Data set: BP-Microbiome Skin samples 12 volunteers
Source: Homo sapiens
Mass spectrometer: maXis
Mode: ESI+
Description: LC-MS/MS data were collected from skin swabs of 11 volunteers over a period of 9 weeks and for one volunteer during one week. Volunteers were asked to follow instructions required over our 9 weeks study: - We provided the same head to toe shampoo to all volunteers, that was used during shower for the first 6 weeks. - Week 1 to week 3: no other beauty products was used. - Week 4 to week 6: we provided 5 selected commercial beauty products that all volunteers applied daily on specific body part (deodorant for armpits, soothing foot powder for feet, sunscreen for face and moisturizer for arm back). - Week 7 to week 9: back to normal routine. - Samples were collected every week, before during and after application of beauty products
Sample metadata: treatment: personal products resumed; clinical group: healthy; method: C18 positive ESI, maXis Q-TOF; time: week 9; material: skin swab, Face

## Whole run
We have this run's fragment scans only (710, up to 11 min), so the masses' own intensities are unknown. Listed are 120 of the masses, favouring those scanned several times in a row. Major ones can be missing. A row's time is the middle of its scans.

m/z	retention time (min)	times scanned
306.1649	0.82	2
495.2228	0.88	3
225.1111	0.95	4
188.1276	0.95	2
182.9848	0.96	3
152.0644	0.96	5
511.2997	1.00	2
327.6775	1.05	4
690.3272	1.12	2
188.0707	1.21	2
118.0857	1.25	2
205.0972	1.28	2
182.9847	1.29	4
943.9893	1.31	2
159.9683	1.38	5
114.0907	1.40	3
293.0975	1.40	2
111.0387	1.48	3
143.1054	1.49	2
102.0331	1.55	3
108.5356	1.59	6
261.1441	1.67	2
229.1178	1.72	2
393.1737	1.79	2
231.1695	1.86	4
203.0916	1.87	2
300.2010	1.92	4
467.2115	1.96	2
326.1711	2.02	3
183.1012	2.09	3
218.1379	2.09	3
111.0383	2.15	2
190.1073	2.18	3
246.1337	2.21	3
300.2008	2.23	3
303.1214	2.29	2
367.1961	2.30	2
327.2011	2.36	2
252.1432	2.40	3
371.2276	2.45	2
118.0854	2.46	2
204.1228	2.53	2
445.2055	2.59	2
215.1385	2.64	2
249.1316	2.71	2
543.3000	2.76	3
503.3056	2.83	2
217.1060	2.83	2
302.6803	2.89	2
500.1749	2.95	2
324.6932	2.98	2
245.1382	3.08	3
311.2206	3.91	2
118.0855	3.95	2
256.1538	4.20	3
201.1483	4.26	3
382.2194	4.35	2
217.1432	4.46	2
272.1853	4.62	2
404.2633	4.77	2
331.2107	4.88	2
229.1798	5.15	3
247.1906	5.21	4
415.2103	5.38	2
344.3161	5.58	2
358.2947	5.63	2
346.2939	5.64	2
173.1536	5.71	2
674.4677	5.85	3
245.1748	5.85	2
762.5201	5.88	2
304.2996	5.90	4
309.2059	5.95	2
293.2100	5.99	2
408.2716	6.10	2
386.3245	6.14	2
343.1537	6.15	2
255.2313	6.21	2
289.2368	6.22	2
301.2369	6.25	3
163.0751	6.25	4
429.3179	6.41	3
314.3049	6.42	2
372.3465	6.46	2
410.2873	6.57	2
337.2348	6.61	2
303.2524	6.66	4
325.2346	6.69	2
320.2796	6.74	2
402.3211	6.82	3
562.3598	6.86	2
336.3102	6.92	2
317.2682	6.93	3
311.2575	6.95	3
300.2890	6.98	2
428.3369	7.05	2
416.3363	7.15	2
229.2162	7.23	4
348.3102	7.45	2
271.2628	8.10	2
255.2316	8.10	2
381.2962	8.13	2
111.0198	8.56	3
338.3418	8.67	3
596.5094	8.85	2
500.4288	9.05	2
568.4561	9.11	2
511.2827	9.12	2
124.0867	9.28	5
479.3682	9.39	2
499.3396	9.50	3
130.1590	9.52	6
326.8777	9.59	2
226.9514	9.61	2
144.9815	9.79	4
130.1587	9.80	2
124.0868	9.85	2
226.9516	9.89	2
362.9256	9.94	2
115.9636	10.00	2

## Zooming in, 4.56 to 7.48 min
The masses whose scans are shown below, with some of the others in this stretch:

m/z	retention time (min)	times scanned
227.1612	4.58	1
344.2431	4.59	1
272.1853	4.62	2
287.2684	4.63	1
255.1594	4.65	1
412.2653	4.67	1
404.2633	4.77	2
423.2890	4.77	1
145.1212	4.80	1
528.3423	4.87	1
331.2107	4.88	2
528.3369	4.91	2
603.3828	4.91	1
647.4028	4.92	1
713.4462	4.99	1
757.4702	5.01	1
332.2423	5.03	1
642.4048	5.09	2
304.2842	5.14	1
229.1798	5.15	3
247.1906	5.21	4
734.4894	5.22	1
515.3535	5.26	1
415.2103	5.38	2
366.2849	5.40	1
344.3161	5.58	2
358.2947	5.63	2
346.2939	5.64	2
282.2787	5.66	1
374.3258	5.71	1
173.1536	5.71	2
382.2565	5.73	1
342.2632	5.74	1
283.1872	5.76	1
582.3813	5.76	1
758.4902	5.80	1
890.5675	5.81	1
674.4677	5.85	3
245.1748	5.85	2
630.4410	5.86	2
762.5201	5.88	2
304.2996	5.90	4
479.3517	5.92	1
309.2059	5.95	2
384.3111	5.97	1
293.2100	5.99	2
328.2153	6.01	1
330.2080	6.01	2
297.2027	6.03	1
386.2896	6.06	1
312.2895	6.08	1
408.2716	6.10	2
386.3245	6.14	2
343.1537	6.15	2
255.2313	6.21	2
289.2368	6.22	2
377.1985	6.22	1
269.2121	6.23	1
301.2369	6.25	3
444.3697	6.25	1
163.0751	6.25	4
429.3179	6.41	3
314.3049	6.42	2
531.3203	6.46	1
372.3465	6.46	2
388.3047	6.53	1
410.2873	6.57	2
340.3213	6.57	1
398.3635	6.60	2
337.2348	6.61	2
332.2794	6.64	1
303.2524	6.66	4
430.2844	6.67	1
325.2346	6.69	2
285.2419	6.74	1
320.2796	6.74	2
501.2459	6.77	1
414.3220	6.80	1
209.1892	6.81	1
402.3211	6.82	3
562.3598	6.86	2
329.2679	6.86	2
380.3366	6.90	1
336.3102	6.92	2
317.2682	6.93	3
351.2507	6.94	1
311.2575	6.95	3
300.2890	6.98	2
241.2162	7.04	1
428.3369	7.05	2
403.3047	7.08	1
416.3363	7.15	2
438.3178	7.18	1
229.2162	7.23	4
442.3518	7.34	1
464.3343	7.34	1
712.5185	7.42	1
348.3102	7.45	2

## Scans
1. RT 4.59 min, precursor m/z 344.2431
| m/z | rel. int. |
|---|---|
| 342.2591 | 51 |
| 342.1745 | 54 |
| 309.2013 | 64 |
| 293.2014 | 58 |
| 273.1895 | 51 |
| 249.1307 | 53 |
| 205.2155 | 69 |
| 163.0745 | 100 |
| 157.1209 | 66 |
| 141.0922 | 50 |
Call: Ion formula probably C18H34NO5+. Much of the strong signal is not assigned to this ion.

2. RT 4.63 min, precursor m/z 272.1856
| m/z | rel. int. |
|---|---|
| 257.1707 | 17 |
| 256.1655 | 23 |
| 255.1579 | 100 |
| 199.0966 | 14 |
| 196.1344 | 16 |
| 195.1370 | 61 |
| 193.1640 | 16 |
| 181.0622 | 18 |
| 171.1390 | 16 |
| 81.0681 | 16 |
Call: Ion formula probably C14H26NO4+. Confidence 0.64.
Annotated peaks: 255.1579: C14H23O4+ loss of NH3; 199.0966: C10H15O4+ loss of C4H11N; 196.1344: C11H18NO2+ loss of C3H8O2; 195.1370: C12H19O2+ loss of C2H7NO2; 171.1390: C10H19O2+

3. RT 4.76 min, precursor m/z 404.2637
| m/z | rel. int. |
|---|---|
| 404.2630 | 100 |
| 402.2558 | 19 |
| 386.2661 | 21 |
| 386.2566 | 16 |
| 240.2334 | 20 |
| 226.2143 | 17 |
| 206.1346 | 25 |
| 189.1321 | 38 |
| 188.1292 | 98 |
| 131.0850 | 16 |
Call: No confident match or formula.

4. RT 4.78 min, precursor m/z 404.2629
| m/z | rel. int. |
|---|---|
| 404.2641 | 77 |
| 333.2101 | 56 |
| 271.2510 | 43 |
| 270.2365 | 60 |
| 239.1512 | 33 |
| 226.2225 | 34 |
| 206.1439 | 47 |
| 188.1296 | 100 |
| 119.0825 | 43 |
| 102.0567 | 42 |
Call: No confident match or formula.

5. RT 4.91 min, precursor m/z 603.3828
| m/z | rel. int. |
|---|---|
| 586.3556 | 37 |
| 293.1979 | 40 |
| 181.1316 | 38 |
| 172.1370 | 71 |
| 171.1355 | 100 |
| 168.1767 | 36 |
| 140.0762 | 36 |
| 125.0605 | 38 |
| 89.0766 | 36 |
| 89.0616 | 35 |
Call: Mass differences fit NH3 to 586.3556. Fragments with one fitting formula: 125.0605 C7H9O2+.

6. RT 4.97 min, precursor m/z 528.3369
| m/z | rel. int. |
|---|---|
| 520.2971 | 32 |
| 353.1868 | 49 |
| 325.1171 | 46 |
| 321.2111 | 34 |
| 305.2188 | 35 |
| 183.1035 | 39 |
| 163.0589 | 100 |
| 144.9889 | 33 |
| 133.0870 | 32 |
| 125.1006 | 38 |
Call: Ion formula probably C24H50NO11+. A better scan would help confirm this.

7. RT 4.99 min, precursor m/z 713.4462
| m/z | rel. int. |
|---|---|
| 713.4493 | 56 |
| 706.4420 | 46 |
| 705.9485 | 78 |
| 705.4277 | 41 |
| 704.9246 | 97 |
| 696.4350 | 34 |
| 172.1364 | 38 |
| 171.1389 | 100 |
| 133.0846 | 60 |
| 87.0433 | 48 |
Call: Fragments with one fitting formula: 171.1389 C10H19O2+, 87.0433 C4H7O2+.

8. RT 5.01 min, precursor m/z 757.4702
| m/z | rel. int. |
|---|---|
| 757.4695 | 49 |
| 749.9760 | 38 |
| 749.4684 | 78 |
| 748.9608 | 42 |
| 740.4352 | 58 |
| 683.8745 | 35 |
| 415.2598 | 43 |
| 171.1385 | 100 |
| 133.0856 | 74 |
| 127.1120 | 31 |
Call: No annotation.

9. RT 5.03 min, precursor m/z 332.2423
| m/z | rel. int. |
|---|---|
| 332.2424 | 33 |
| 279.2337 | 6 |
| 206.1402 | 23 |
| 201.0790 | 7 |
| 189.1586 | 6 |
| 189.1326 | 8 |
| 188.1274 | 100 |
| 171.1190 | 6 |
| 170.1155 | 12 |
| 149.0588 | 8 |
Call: C17H34NO5+; most likely C17H33NO5 as [M+H]+. No structure assigned. Confidence 0.88. Likely class: Fatty Acyls. A better scan would help confirm this.
Annotated peaks: 332.2424: C17H34NO5+ (precursor); 206.1402: C9H20NO4+; 188.1274: C9H18NO3+; 149.0588: C9H9O2+
Candidates for C17H33NO5 [M+H]+, with the chance of each: CCCCCCCC(=O)OCCCNC(=O)C(O)C(C)(C)CO (in silico), p=0.15; something else, p=0.85

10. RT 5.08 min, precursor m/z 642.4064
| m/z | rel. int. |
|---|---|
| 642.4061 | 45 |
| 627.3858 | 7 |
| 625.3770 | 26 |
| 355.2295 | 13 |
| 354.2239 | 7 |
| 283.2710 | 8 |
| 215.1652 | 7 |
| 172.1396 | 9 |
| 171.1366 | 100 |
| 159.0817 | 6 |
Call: Mass differences fit NH3 to 625.3770.

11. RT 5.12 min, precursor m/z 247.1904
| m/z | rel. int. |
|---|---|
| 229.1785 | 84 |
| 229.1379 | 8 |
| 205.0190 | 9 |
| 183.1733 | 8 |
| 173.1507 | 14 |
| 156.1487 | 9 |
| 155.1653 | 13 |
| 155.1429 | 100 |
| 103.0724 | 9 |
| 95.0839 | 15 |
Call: A weak lead: MG 10:0, C13H26O4, [M+H]+. A better scan would help confirm this. Confidence 0.60.
Annotated peaks: 229.1785: C13H25O3+ loss of H2O; 183.1733: C12H23O+ loss of CH2O2 + H2O; 155.1429: C10H19O+ loss of C3H8O3

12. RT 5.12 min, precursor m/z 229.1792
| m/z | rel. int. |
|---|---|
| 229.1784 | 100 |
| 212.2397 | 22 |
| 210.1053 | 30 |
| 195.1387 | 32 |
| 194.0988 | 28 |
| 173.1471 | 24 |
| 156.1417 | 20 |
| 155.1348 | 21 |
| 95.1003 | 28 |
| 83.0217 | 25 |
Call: Ion formula probably C13H25O3+. A better scan would help confirm this.

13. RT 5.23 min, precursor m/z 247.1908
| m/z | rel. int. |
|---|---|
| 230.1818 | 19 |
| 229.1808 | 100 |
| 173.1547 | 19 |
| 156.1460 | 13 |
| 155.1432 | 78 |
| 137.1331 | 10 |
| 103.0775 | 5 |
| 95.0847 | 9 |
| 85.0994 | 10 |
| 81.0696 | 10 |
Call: A weak lead: MG 10:0, C13H26O4, [M+H]+. Confidence 0.68.
Annotated peaks: 229.1808: C13H25O3+ loss of H2O; 173.1547: C10H21O2+ loss of C3H6O2; 155.1432: C10H19O+ loss of C3H8O3; 137.1331: C10H17+; 95.0847: C7H11+; 81.0696: C6H9+

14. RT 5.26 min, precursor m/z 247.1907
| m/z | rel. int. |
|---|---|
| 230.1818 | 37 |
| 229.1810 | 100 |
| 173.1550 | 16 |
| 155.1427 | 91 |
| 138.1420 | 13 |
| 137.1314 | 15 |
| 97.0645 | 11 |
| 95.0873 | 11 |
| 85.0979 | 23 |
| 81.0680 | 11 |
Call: Probably MG 10:0, C13H26O4, as [M+H]+. A better scan would help confirm this. Confidence 0.89.
Annotated peaks: 229.1810: C13H25O3+ loss of H2O; 173.1550: C10H21O2+ loss of C3H6O2; 155.1427: C10H19O+ loss of C3H8O3; 137.1314: C10H17+; 97.0645: C6H9O+

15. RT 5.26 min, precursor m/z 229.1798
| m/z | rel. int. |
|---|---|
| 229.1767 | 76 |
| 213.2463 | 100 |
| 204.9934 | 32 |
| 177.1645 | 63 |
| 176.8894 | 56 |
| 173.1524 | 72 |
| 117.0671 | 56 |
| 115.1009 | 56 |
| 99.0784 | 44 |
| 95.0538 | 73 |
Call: Ion formula probably C13H25O3+. This ion alone may not settle the call.

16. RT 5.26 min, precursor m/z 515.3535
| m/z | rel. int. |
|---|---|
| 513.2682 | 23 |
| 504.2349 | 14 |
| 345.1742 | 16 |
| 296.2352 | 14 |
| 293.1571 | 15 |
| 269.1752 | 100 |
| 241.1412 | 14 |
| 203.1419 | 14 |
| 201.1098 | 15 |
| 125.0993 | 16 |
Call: Comes out with scan 14, and the two masses fit one molecule, C13H26O4, as [M+H]+ there and [2M+Na]+ here. The ion is then C26H52NaO8+.

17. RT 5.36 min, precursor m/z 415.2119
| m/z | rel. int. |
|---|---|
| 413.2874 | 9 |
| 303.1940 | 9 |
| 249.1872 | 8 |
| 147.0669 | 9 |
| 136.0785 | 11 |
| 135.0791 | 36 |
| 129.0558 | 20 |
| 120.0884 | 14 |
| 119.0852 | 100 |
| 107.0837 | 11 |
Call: C24H31O6+; most likely C24H30O6 as [M+H]+. No structure assigned. Confidence 0.84.
Annotated peaks: 303.1940: C19H27O3+; 135.0791: C9H11O+; 129.0558: C6H9O3+; 119.0852: C9H11+
Candidates for C24H32O7 [M+H-H2O]+, with the chance of each: COCC(Cc1ccc(OC)c(OC)c1)C(COC)Cc1cc(OC)c2c(c1)OCO2, p=0.14; something else, p=0.86

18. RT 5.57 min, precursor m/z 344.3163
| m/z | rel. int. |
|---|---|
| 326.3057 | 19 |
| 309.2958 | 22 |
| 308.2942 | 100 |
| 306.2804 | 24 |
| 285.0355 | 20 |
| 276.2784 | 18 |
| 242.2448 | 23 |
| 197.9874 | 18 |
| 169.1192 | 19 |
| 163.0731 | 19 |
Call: Composition C20H42NO3+; not identified further. Much of the strong signal is not assigned to this ion.

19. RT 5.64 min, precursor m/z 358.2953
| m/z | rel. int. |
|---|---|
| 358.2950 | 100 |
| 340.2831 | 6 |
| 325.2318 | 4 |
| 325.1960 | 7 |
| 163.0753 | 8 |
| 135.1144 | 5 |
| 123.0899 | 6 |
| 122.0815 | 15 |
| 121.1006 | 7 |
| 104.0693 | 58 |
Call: Composition C20H40NO4+; not identified further. Confidence 0.96.
Annotated peaks: 358.2950: C20H40NO4+ (precursor); 340.2831: C20H38NO3+ loss of H2O; 163.0753: C10H11O2+; 122.0815: C4H12NO3+; 121.1006: C9H13+; 104.0693: C4H10NO2+

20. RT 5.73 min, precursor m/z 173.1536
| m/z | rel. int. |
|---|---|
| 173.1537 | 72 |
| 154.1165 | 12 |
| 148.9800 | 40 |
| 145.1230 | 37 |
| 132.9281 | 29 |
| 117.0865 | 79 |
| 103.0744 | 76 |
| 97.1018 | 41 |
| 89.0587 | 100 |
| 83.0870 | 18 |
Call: C10H21O2+; most likely C10H20O2 as [M+H]+. No structure assigned. Confidence 0.99.
Annotated peaks: 173.1537: C10H21O2+ (precursor); 145.1230: C8H17O2+ loss of C2H4; 103.0744: C5H11O2+ loss of C5H10; 97.1018: C7H13+ loss of C3H8O2
Candidates for C10H20O2 [M+H]+, with the chance of each: Methyl nonanoate, CCCCCCCCC(=O)OC, p=0.43; Capric acid, CCCCCCCCCC(=O)O, p=0.14; Ethyl octanoate, CCCCCCCC(=O)OCC, p=0.07; Heptanal propyleneglycol acetal, CCCCCCC1OCC(C)O1, p=0.05; something else, p=0.31

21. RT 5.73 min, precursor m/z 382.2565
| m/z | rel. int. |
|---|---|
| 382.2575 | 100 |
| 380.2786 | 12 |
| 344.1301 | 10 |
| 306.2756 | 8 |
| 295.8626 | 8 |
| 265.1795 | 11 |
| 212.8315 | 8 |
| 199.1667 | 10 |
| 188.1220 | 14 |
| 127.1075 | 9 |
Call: Ion formula probably C19H37NNaO5+. This ion alone may not settle the call.

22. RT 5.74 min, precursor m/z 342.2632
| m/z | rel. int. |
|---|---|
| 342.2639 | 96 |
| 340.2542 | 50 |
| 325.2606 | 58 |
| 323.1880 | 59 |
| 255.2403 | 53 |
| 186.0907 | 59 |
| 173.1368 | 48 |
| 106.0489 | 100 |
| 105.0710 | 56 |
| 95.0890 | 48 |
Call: Ion formula probably C19H36NO4+. Much of the strong signal is not assigned to this ion.

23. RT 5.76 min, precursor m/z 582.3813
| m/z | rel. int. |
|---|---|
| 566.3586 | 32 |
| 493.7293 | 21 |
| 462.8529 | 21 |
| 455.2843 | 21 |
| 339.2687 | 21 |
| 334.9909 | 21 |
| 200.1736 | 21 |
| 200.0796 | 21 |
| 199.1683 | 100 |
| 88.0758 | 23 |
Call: Fragments with one fitting formula: 88.0758 C4H10NO+.

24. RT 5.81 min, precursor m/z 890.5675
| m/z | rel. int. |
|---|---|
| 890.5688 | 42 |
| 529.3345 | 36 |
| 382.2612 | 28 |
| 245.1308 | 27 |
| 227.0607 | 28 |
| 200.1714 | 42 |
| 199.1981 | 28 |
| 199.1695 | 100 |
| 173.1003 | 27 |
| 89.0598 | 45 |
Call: Fragments with one fitting formula: 89.0598 C4H9O2+.

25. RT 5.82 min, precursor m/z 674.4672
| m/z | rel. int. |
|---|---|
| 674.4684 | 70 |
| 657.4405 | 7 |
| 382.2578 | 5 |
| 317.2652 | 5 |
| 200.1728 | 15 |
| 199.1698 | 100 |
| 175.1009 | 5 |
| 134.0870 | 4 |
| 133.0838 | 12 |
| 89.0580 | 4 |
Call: Likely CCCCCCCCCC(=O)OCCOCCOCCOCCOCCOCCOCCOCCOCCOCCOCCO (C32H64O13, [M+NH4]+). Confidence 0.73. Likely class: Fatty Acyls.
Annotated peaks: 674.4684: C32H68NO13+ (precursor); 657.4405: C32H65O13+ loss of NH3; 199.1698: C12H23O2+
Candidates for C32H64O13 [M+NH4]+, with the chance of each: CCCCCCCCCC(=O)OCCOCCOCCOCCOCCOCCOCCOCCOCCOCCOCCO, p=0.73; something else, p=0.27

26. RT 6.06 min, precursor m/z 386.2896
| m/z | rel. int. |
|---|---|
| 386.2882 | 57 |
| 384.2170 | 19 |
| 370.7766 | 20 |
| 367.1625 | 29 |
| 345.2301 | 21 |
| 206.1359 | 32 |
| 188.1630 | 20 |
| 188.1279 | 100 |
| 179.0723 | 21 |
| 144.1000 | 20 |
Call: Unassigned.

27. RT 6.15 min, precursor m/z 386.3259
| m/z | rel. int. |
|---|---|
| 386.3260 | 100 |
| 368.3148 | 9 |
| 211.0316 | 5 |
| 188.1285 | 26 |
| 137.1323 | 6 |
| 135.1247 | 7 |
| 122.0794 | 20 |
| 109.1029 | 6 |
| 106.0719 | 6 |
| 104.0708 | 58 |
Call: Composition C22H44NO4+; not identified further. Confidence 0.94.
Annotated peaks: 386.3260: C22H44NO4+ (precursor); 368.3148: C22H42NO3+ loss of H2O; 188.1285: C9H18NO3+; 137.1323: C10H17+; 104.0708: C4H10NO2+

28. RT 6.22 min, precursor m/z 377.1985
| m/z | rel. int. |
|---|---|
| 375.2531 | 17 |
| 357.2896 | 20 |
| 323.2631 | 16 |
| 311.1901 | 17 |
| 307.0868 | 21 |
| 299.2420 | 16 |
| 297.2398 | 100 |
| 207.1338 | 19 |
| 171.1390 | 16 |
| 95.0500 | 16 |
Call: Mass differences fit SO3 to 297.2398. Fragments with one fitting formula: 171.1390 C10H19O2+, 95.0500 C6H7O+.

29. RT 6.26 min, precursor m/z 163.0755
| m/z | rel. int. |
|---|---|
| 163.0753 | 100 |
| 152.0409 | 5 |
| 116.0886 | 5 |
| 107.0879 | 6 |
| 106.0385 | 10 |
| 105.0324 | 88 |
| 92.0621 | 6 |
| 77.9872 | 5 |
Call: Composition C10H11O2+; not identified further. Confidence 1.00.
Annotated peaks: 163.0753: C10H11O2+ (precursor); 105.0324: C7H5O+ loss of C3H6O
Candidates for C10H10O2 [M+H]+, with the chance of each: Benzoylacetone, CC(=O)CC(=O)c1ccccc1, p=0.48; Allyl benzoate, C=CCOC(=O)c1ccccc1, p=0.10; something else, p=0.42

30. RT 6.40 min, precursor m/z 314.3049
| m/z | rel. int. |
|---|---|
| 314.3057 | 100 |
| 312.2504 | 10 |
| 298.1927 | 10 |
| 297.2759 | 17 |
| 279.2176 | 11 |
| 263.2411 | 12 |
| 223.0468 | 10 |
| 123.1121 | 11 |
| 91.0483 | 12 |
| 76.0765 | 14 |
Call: Ion formula probably C19H40NO2+.

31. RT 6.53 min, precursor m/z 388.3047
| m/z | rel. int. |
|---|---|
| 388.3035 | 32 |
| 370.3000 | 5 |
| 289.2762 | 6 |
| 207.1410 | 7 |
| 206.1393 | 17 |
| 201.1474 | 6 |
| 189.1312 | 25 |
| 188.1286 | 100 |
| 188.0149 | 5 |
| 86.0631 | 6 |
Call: Composition C19H43NNaO5+; not identified further. This ion alone may not settle the call. Confidence 0.94.
Annotated peaks: 388.3035: C19H43NNaO5+ (precursor); 206.1393: C9H20NO4+; 201.1474: C11H21O3+; 188.1286: C9H18NO3+

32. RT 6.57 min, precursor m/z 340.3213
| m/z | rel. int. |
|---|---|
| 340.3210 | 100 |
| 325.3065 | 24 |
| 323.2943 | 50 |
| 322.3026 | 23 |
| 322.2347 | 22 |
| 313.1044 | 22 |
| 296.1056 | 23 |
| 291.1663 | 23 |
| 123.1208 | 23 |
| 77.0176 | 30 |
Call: Ion formula probably C21H42NO2+. Much of the strong signal is not assigned to this ion.

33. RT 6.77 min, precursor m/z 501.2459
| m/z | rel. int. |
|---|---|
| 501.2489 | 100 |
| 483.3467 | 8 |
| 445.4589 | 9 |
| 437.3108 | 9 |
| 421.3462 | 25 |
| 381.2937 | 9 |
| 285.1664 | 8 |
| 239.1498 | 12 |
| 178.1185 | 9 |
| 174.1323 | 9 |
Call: Unassigned.

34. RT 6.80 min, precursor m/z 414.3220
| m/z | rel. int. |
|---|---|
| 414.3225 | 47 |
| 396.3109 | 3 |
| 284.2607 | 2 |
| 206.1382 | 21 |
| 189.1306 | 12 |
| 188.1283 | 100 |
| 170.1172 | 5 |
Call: C23H44NO5+ fits the precursor's mass; [M+H]+ of C23H43NO5. Structure not assigned.
Annotated peaks: 414.3225: C23H44NO5+ (precursor); 206.1382: C9H20NO4+; 188.1283: C9H18NO3+; 170.1172: C9H16NO2+

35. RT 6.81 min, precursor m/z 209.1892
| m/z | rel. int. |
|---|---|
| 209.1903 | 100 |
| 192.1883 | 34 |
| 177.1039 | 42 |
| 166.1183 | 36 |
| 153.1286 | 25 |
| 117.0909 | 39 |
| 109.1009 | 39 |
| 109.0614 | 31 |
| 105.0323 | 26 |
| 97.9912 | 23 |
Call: Composition C14H25O+; not identified further. A better scan would help confirm this.

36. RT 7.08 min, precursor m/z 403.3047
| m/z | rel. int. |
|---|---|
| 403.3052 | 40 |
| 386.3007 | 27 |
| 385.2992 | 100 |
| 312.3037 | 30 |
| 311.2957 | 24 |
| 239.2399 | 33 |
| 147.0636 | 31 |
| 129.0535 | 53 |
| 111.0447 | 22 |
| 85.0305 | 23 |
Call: Ion formula probably C22H43O6+.

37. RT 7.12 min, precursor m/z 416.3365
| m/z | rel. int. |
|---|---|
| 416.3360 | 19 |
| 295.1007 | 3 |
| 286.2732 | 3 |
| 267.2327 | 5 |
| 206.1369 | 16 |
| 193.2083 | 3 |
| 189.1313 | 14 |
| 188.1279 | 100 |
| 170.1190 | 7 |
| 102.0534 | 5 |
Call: C23H46NO5+; most likely C23H45NO5 as [M+H]+. No structure assigned. Confidence 0.92. Likely class: Fatty Acyls.
Annotated peaks: 416.3360: C23H46NO5+ (precursor); 267.2327: C17H31O2+; 206.1369: C9H20NO4+; 188.1279: C9H18NO3+; 170.1190: C9H16NO2+; 102.0534: C4H8NO2+
Candidates for C23H45NO5 [M+H]+, with the chance of each: CCCCCCCCCCCCCC(=O)OCCCNC(=O)C(O)C(C)(C)CO (in silico), p=0.14; something else, p=0.86

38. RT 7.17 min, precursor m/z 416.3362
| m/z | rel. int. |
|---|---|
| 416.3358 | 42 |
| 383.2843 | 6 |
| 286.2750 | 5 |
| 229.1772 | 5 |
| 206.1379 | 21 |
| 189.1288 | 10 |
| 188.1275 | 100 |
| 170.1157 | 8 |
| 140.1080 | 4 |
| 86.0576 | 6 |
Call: C23H46NO5+; most likely C23H45NO5 as [M+H]+. No structure assigned. Confidence 0.91. Likely class: Fatty Acyls.
Annotated peaks: 416.3358: C23H46NO5+ (precursor); 286.2750: C17H36NO2+; 206.1379: C9H20NO4+; 188.1275: C9H18NO3+; 140.1080: C8H14NO+
Candidates for C23H45NO5 [M+H]+, with the chance of each: CCCCCCCCCCCCCC(=O)OCCCNC(=O)C(O)C(C)(C)CO (in silico), p=0.14; something else, p=0.86

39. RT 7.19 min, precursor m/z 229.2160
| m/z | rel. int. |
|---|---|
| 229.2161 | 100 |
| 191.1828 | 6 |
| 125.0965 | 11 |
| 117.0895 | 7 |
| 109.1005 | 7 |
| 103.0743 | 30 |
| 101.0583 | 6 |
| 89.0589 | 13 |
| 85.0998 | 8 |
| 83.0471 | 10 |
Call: Composition C14H29O2+; not identified further. Confidence 0.99. Likely class: Fatty Acyls.
Annotated peaks: 229.2161: C14H29O2+ (precursor); 125.0965: C8H13O+; 117.0895: C6H13O2+; 109.1005: C8H13+; 103.0743: C5H11O2+; 101.0583: C5H9O2+; 85.0998: C6H13+
Candidates for C14H28O2 [M+H]+, with the chance of each: Methyl tridecanoate, CCCCCCCCCCCCC(=O)OC, p=0.37; Ethyl dodecanoate, CCCCCCCCCCCC(=O)OCC, p=0.10; Dodecyl acetate, CCCCCCCCCCCCOC(C)=O, p=0.05; something else, p=0.48

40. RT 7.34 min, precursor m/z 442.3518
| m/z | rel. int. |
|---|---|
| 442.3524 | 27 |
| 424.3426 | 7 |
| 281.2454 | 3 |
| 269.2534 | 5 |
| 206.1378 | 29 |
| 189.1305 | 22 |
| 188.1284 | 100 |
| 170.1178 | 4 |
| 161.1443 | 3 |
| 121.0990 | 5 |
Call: C25H48NO5+; most likely C25H47NO5 as [M+H]+. No structure assigned. Confidence 0.93. Likely class: Fatty Acyls.
Annotated peaks: 442.3524: C25H48NO5+ (precursor); 424.3426: C25H46NO4+ loss of H2O; 206.1378: C9H20NO4+; 188.1284: C9H18NO3+

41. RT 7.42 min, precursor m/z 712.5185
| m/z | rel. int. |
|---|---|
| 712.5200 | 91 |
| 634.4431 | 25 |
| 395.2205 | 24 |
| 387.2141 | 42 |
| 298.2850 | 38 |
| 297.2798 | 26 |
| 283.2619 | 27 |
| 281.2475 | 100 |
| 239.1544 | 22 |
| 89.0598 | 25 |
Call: Fragments with one fitting formula: 89.0598 C4H9O2+.

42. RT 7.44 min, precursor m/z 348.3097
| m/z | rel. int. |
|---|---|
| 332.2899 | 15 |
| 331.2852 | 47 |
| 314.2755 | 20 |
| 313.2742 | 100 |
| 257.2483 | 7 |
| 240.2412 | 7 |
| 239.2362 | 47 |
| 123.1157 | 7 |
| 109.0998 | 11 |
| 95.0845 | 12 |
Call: C19H38O4, [M+NH4]+: MG 16:0 or an isomer (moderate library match). Compound class: monoacylglycerol.
Annotated peaks: 331.2852: C19H39O4+ loss of NH3; 313.2742: C19H37O3+ loss of H2O + NH3; 257.2483: C16H33O2+ loss of C3H9NO2; 239.2362: C16H31O+; 123.1157: C9H15+; 109.0998: C8H13+; 95.0845: C7H11+

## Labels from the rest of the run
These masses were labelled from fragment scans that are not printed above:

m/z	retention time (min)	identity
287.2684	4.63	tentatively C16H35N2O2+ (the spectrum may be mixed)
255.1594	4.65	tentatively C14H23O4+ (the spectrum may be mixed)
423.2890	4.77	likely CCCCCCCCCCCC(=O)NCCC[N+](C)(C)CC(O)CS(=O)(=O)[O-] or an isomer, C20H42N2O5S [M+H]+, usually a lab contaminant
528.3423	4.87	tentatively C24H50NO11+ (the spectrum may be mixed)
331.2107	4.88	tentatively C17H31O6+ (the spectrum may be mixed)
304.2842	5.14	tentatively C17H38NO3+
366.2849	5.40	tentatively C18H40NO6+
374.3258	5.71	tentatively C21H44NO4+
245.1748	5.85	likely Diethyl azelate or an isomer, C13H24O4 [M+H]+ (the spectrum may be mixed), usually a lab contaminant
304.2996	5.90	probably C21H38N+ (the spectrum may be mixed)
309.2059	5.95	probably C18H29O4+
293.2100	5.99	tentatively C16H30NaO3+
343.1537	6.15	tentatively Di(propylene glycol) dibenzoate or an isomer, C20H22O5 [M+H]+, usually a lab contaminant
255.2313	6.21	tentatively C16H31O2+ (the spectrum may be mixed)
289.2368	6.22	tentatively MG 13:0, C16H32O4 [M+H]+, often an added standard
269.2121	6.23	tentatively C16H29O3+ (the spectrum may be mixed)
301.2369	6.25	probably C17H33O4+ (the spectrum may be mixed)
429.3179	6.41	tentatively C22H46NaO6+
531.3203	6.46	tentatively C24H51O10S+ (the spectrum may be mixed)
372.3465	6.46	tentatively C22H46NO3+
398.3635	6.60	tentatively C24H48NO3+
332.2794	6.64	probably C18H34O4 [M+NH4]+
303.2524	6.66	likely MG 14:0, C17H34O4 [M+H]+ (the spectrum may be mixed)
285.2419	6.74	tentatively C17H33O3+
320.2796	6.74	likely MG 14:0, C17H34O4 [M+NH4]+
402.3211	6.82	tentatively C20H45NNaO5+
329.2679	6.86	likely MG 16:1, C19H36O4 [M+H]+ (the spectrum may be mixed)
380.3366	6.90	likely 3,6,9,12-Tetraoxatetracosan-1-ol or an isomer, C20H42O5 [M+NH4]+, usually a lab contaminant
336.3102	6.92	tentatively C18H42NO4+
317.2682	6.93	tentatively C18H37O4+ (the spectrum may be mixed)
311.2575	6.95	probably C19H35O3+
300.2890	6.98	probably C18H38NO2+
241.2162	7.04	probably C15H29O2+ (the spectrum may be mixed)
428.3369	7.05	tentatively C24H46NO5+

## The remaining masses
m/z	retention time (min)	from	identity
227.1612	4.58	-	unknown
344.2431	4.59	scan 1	tentatively C18H34NO5+ (the spectrum may be mixed)
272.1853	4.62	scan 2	tentatively C14H26NO4+
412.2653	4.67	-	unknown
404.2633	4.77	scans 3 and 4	unknown
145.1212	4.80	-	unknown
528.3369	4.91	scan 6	tentatively C24H50NO11+
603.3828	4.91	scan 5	unknown
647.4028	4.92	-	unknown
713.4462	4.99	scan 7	unknown
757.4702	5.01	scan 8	unknown
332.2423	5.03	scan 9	probably C17H33NO5 [M+H]+
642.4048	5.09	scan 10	unknown
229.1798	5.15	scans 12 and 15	tentatively C13H25O3+
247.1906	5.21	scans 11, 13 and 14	likely MG 10:0, C13H26O4 [M+H]+
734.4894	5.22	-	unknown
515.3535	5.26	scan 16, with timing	probably [2M+Na]+ of the molecule that gives 247.1906 (likely MG 10:0)
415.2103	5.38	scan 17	probably C24H30O6 [M+H]+
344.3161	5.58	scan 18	probably C20H42NO3+ (the spectrum may be mixed)
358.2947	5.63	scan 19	C20H40NO4+
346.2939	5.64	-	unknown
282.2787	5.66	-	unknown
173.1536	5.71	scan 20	probably C10H20O2 [M+H]+
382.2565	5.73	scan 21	tentatively C19H37NNaO5+
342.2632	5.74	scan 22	tentatively C19H36NO4+ (the spectrum may be mixed)
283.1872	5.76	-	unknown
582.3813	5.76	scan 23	unknown
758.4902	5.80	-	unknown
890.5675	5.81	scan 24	unknown
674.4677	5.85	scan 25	likely CCCCCCCCCC(=O)OCCOCCOCCOCCOCCOCCOCCOCCOCCOCCOCCO, C32H64O13 [M+NH4]+, usually a lab contaminant
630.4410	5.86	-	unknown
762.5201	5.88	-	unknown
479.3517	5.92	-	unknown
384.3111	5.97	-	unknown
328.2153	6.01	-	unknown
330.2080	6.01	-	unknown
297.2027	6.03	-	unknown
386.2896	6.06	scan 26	unknown
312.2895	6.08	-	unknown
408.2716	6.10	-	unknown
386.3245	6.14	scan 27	C22H44NO4+
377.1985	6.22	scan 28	unknown
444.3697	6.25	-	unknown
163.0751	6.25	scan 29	C10H11O2+
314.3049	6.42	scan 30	tentatively C19H40NO2+
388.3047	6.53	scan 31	probably C19H43NNaO5+
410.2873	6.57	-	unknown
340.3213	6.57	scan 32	tentatively C21H42NO2+ (the spectrum may be mixed)
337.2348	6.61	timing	probably [M+Na]+ of the molecule that gives 332.2794 (C18H34O4)
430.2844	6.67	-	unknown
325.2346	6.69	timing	probably [M+Na]+ of the molecule that gives 303.2524 (likely MG 14:0)
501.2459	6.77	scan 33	unknown
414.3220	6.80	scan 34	probably C23H43NO5 [M+H]+
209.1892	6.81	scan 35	probably C14H25O+
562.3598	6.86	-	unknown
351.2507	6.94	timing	probably [M+Na]+ of the molecule that gives 329.2679 (likely MG 16:1)
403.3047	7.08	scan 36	tentatively C22H43O6+
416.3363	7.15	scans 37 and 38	probably C23H45NO5 [M+H]+
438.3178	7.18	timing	probably [M+Na]+ of the molecule that gives 416.3363 (C23H45NO5)
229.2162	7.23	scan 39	C14H29O2+
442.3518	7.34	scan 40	probably C25H47NO5 [M+H]+
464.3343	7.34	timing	probably [M+Na]+ of the molecule that gives 442.3518 (C25H47NO5)
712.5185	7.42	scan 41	unknown
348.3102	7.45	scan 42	tentatively MG 16:0 or an isomer, C19H38O4 [M+NH4]+

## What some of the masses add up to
- At 5.21 min, 2 masses probably come from one molecule, likely MG 10:0 (C13H26O4): 247.1906 [M+H]+ and 515.3535 [2M+Na]+.
- At 6.64 min, 2 masses probably come from one molecule, C18H34O4: 332.2794 [M+NH4]+ and 337.2348 [M+Na]+.
- At 6.66 min, 2 masses probably come from one molecule, likely MG 14:0 (C17H34O4): 303.2524 [M+H]+ and 325.2346 [M+Na]+.
- At 6.86 min, 2 masses probably come from one molecule, likely MG 16:1 (C19H36O4): 329.2679 [M+H]+ and 351.2507 [M+Na]+.
- At 7.15 min, 2 masses probably come from one molecule, C23H45NO5: 416.3363 [M+H]+ and 438.3178 [M+Na]+.
- At 7.34 min, 2 masses probably come from one molecule, C25H47NO5: 442.3518 [M+H]+ and 464.3343 [M+Na]+.